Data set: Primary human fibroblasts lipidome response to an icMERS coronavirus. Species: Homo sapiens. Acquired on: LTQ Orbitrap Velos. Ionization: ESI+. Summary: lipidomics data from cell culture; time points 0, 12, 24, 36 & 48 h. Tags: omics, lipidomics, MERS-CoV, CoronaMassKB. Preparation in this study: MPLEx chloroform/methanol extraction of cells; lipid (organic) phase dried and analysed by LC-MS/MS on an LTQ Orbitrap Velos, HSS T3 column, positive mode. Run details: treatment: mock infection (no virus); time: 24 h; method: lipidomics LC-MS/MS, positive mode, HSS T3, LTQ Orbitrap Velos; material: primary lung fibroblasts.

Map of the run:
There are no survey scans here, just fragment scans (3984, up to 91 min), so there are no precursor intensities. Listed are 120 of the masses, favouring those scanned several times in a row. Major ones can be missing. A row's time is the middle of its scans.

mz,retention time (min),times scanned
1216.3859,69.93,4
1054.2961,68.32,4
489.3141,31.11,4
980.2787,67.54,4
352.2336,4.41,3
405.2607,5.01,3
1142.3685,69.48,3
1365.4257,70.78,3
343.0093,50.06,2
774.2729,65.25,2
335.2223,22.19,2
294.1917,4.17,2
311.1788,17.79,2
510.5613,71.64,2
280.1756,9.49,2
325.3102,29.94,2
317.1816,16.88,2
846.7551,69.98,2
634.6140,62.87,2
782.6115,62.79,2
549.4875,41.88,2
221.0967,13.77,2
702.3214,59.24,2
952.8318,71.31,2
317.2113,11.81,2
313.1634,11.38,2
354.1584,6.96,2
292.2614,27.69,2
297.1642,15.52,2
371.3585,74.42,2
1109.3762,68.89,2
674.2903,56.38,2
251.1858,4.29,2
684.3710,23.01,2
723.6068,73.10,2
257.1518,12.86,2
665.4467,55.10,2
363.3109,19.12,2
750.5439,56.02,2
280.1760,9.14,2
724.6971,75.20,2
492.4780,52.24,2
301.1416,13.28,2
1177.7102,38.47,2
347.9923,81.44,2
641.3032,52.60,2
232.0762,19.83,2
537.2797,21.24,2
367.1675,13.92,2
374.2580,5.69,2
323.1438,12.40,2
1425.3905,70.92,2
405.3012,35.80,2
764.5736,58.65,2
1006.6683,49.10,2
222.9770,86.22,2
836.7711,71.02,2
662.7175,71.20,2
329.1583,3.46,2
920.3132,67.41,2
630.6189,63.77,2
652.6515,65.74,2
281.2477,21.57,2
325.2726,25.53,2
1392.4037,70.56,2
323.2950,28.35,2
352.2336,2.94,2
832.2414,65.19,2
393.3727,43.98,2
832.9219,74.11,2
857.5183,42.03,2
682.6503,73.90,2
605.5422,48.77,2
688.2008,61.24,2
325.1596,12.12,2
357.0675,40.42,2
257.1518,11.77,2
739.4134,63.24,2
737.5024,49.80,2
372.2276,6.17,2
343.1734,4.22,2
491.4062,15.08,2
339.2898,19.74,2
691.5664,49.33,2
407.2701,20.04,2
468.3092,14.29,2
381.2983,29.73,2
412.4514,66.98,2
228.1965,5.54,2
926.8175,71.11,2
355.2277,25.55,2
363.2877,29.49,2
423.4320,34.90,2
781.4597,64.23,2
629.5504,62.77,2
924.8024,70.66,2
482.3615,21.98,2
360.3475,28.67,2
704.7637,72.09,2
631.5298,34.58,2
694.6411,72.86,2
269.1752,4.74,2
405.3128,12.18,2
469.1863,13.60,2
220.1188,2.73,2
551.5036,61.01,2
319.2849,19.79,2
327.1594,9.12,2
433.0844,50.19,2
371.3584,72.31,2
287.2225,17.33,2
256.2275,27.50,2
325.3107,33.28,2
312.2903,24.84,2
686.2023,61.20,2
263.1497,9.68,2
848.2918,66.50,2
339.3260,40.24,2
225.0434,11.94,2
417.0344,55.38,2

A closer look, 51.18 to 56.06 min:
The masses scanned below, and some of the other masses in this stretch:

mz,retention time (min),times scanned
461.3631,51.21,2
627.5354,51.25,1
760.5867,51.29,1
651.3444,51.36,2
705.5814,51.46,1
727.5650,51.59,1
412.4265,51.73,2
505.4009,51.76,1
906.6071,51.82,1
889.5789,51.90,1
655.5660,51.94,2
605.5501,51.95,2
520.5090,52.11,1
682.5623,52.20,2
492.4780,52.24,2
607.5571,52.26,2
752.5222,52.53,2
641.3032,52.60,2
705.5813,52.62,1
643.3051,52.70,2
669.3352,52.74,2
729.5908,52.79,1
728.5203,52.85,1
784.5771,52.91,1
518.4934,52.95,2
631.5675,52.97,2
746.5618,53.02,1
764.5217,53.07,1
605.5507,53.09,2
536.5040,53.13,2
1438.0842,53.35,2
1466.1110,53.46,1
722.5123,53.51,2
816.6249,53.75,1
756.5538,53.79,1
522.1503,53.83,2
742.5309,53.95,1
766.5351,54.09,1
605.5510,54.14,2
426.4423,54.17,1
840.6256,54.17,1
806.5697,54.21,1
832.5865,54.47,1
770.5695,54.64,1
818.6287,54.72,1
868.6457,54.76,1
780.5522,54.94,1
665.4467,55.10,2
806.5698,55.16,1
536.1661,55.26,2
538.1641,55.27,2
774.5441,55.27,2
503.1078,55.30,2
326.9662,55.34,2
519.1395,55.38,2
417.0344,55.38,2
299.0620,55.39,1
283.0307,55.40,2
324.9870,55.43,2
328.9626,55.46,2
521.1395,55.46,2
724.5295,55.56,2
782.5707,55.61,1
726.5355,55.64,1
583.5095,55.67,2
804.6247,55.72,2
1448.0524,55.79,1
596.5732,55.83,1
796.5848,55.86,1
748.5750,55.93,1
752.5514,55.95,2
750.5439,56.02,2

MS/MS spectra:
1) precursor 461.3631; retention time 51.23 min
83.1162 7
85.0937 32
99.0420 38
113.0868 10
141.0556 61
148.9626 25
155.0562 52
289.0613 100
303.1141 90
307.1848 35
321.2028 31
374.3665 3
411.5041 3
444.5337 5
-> Tentative composition C29H49O4+. This scan alone may not settle the call. Much of the strong signal is not assigned to this ion.

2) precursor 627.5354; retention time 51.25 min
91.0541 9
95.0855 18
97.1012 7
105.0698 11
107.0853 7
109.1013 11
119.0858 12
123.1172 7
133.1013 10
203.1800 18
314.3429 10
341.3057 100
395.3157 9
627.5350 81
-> Tentative composition C41H71O4+.
Peaks:
91.0541 = C7H7+
95.0855 = C7H11+
97.1012 = C7H13+
105.0698 = C8H9+
107.0853 = C8H11+
109.1013 = C8H13+
119.0858 = C9H11+
123.1172 = C9H15+
133.1013 = C10H13+
203.1800 = C15H23+
341.3057 = C21H41O3+
395.3157 = C24H43O4+
627.5350 = precursor

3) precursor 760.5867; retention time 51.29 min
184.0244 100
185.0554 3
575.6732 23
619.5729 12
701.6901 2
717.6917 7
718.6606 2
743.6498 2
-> Probably PE 37:1, C42H82NO8P, as [M+H]+.
Peaks:
184.0244 = C7H6NO5+

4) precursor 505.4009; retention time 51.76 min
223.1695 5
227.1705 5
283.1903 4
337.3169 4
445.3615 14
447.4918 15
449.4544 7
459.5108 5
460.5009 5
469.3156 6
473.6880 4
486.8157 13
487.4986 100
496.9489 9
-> Tentative composition C30H53N2O4+. This scan alone may not settle the call. Much of the strong signal is not assigned to this ion.

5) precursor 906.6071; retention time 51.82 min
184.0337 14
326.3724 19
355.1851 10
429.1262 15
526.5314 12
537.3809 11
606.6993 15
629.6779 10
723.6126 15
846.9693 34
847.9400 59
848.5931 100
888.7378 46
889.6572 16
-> Tentative composition C47H89NO13P+.

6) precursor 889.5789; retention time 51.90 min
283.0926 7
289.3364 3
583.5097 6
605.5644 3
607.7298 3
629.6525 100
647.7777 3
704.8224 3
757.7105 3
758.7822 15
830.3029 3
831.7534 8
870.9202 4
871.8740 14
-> Tentative composition C47H86O13P+. Another ion of the same compound would help confirm this. Much of the strong signal is not assigned to this ion.

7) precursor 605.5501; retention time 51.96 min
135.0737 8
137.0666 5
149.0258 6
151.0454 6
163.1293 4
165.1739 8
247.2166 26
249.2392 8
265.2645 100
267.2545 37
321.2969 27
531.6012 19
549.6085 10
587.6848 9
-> The ion is C39H73O4+. This scan alone may not settle the call. Much of the strong signal is not assigned to this ion.

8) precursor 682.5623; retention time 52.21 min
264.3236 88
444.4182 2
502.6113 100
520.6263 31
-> Tentative composition C40H76NO7+. This scan alone may not settle the call. Much of the strong signal is not assigned to this ion.

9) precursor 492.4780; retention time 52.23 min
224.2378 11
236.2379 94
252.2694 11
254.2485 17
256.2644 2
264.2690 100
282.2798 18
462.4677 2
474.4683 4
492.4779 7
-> Fragments are those of a ceramide. Mass fits Cer 32:1;O2, C32H63NO3, as [M+H-H2O]+.
Peaks:
224.2378 = C15H30N+
236.2379 = C16H30N+
252.2694 = C17H34N+
254.2485 = C16H32NO+
264.2690 = C18H34N+
282.2798 = C18H36NO+
492.4779 = precursor

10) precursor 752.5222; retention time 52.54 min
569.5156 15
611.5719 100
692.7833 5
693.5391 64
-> Tentative composition C42H75NO8P+. This scan alone may not settle the call. Much of the strong signal is not assigned to this ion.

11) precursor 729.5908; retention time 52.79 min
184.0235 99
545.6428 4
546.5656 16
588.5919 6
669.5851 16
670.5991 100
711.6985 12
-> Tentative composition C41H82N2O6P+. This scan alone may not settle the call.

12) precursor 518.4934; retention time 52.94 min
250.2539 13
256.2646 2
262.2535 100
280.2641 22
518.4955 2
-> The ion is C34H64NO2+. Likely class: Sphingolipids.
Peaks:
250.2539 = C17H32N+
262.2535 = C18H32N+
280.2641 = C18H34NO+
518.4955 = precursor

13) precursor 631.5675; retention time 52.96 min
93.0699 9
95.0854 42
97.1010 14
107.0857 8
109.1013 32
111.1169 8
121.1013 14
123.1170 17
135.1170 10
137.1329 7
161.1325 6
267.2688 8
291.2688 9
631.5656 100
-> Tentative composition C41H75O4+.
Peaks:
93.0699 = C7H9+
95.0854 = C7H11+
97.1010 = C7H13+
107.0857 = C8H11+
109.1013 = C8H13+
111.1169 = C8H15+
121.1013 = C9H13+
123.1170 = C9H15+
135.1170 = C10H15+
137.1329 = C10H17+
161.1325 = C12H17+
267.2688 = C18H35O+
291.2688 = C20H35O+
631.5656 = precursor

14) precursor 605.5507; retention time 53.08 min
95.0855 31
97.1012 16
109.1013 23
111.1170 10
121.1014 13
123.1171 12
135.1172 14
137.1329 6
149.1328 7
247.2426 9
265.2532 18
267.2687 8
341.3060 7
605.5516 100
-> The ion is C39H73O4+. Likely class: Glycerolipids.
Peaks:
95.0855 = C7H11+
97.1012 = C7H13+
109.1013 = C8H13+
111.1170 = C8H15+
121.1014 = C9H13+
123.1171 = C9H15+
135.1172 = C10H15+
137.1329 = C10H17+
149.1328 = C11H17+
247.2426 = C18H31+
265.2532 = C18H33O+
267.2687 = C18H35O+
341.3060 = C21H41O3+
605.5516 = precursor

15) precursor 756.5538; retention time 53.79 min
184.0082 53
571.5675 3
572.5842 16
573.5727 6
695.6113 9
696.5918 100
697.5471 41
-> Tentative composition C42H79NO8P+. This scan alone may not settle the call.

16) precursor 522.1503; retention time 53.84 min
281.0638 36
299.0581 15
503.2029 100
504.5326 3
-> Likely siloxane background ion. This scan alone may not settle the call.

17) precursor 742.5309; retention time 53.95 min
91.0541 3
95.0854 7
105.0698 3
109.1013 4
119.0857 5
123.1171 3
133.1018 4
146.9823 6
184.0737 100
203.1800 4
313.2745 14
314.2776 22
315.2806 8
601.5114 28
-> Losses from the precursor: C2H8NO4P to 601.5114. Low-mass fragments fit 95.0854 C7H11+.

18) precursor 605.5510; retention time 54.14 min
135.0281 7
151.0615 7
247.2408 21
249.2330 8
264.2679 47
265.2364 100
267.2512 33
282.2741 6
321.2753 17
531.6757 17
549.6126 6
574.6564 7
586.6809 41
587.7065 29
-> Tentative composition C39H73O4+. Much of the strong signal is not assigned to this ion.

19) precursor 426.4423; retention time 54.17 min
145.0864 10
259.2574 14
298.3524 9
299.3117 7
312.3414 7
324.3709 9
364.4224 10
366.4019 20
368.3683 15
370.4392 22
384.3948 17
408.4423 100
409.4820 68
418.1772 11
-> Losses from the precursor: C3H6 to 384.3948. Low-mass fragments fit 145.0864 C7H13O3+.

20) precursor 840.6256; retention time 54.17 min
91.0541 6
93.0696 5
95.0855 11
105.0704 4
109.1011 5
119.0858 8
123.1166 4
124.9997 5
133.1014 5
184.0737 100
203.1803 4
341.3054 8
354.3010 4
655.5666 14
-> Low-mass fragments fit 133.1014 C10H13+, 119.0858 C9H11+, 109.1011 C8H13+, 95.0855 C7H11+, 91.0541 C7H7+.

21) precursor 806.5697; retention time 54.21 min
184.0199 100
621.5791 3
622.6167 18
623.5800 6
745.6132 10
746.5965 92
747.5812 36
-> Tentative composition C46H81NO8P+. This scan alone may not settle the call.

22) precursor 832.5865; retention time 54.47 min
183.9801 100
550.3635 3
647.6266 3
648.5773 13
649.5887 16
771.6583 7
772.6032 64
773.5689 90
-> A weak lead: PC 40:7, C48H82NO8P, [M+H]+. This scan alone may not settle the call.

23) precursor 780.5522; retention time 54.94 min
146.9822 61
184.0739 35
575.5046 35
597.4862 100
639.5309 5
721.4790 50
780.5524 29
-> The ion is C42H80NNaO8P+. Likely class: Glycerophospholipids.
Peaks:
146.9822 = C2H5NaO4P+
575.5046 = C37H67O4+
639.5309 = C40H72NaO4+ (loss of C2H8NO4P)
721.4790 = C39H71NaO8P+ (loss of C3H9N)
780.5524 = precursor

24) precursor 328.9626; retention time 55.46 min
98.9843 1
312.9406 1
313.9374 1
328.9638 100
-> Likely inorganic or metal-containing ion.

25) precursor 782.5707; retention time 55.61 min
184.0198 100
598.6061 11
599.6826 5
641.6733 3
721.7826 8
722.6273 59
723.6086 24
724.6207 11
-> The ion is C44H81NO8P+.

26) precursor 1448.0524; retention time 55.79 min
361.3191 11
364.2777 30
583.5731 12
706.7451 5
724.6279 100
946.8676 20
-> Tentative composition C82H149N2O14P2+. Another ion of the same compound would help confirm this. Much of the strong signal is not assigned to this ion.

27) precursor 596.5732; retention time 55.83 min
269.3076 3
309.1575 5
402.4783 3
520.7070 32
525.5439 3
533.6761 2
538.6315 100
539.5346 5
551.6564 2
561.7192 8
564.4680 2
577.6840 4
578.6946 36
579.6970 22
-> Likely inorganic or metal-containing ion.

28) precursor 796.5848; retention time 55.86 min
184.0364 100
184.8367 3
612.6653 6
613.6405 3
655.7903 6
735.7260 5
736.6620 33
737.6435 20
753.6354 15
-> Tentative composition C45H83NO8P+.
Peaks:
184.0364 = C4H11NO5P+

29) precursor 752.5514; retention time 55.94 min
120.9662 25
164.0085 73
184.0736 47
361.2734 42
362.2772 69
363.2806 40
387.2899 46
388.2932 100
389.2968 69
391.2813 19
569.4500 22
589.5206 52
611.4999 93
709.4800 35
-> Not annotated.

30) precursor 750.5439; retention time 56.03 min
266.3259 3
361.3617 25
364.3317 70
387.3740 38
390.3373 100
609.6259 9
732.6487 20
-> The ion is C43H77NO7P+. This scan alone may not settle the call.
Peaks:
390.3373 = C25H44NO2+

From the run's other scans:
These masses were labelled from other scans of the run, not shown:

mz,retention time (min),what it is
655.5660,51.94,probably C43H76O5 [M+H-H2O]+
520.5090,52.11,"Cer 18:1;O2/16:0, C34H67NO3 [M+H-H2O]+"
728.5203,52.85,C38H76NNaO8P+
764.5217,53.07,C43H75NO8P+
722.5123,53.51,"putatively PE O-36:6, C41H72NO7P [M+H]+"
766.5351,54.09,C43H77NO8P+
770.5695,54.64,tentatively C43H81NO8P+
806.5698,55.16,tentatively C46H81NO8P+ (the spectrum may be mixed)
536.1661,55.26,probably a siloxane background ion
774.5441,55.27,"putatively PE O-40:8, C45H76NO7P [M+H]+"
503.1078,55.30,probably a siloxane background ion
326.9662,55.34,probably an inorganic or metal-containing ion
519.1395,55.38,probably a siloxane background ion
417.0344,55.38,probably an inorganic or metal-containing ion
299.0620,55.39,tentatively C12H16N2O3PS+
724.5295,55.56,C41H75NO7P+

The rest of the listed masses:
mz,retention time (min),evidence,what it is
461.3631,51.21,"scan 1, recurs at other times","tentatively C29H49O4+ (the spectrum may be mixed) (perhaps background, or a peak's tail)"
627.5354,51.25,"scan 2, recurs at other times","tentatively C41H71O4+ (perhaps background, or a peak's tail)"
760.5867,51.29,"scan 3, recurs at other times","likely PE 37:1, C42H82NO8P [M+H]+ (perhaps background, or a peak's tail)"
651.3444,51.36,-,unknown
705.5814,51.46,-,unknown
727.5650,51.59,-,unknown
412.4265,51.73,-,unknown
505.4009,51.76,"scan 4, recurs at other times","tentatively C30H53N2O4+ (the spectrum may be mixed) (perhaps background, or a peak's tail)"
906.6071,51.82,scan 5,tentatively C47H89NO13P+
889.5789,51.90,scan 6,tentatively C47H86O13P+ (the spectrum may be mixed)
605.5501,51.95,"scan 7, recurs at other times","probably C39H73O4+ (the spectrum may be mixed) (perhaps background, or a peak's tail)"
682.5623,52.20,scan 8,tentatively C40H76NO7+ (the spectrum may be mixed)
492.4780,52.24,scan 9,"Cer 32:1;O2, C32H63NO3 [M+H-H2O]+"
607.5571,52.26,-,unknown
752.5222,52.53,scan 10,tentatively C42H75NO8P+ (the spectrum may be mixed)
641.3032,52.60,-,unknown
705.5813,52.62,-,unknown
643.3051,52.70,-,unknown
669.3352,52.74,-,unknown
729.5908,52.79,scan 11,tentatively C41H82N2O6P+
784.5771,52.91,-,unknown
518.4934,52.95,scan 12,C34H64NO2+
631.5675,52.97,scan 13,tentatively C41H75O4+
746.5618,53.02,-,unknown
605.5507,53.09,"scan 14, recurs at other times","C39H73O4+ (perhaps background, or a peak's tail)"
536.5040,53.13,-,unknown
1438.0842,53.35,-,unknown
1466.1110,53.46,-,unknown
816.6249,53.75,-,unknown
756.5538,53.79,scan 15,tentatively C42H79NO8P+
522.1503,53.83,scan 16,probably a siloxane background ion
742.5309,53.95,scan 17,unknown
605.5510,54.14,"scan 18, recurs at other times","tentatively C39H73O4+ (the spectrum may be mixed) (perhaps background, or a peak's tail)"
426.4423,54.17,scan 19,unknown
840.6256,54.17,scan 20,unknown
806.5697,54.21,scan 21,tentatively C46H81NO8P+
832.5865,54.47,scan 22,"tentatively PC 40:7, C48H82NO8P [M+H]+"
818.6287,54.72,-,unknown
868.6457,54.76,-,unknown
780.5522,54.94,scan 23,C42H80NNaO8P+
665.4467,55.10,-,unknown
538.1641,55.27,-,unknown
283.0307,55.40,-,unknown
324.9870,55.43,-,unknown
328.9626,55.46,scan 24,probably an inorganic or metal-containing ion
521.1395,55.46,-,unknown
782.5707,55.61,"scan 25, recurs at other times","probably C44H81NO8P+ (perhaps background, or a peak's tail)"
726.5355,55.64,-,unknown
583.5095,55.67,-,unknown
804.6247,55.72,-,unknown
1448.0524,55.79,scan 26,tentatively C82H149N2O14P2+ (the spectrum may be mixed)
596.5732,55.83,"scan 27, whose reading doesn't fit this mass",unknown
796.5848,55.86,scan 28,tentatively C45H83NO8P+
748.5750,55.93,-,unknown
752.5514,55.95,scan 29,unknown
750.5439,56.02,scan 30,probably C43H77NO7P+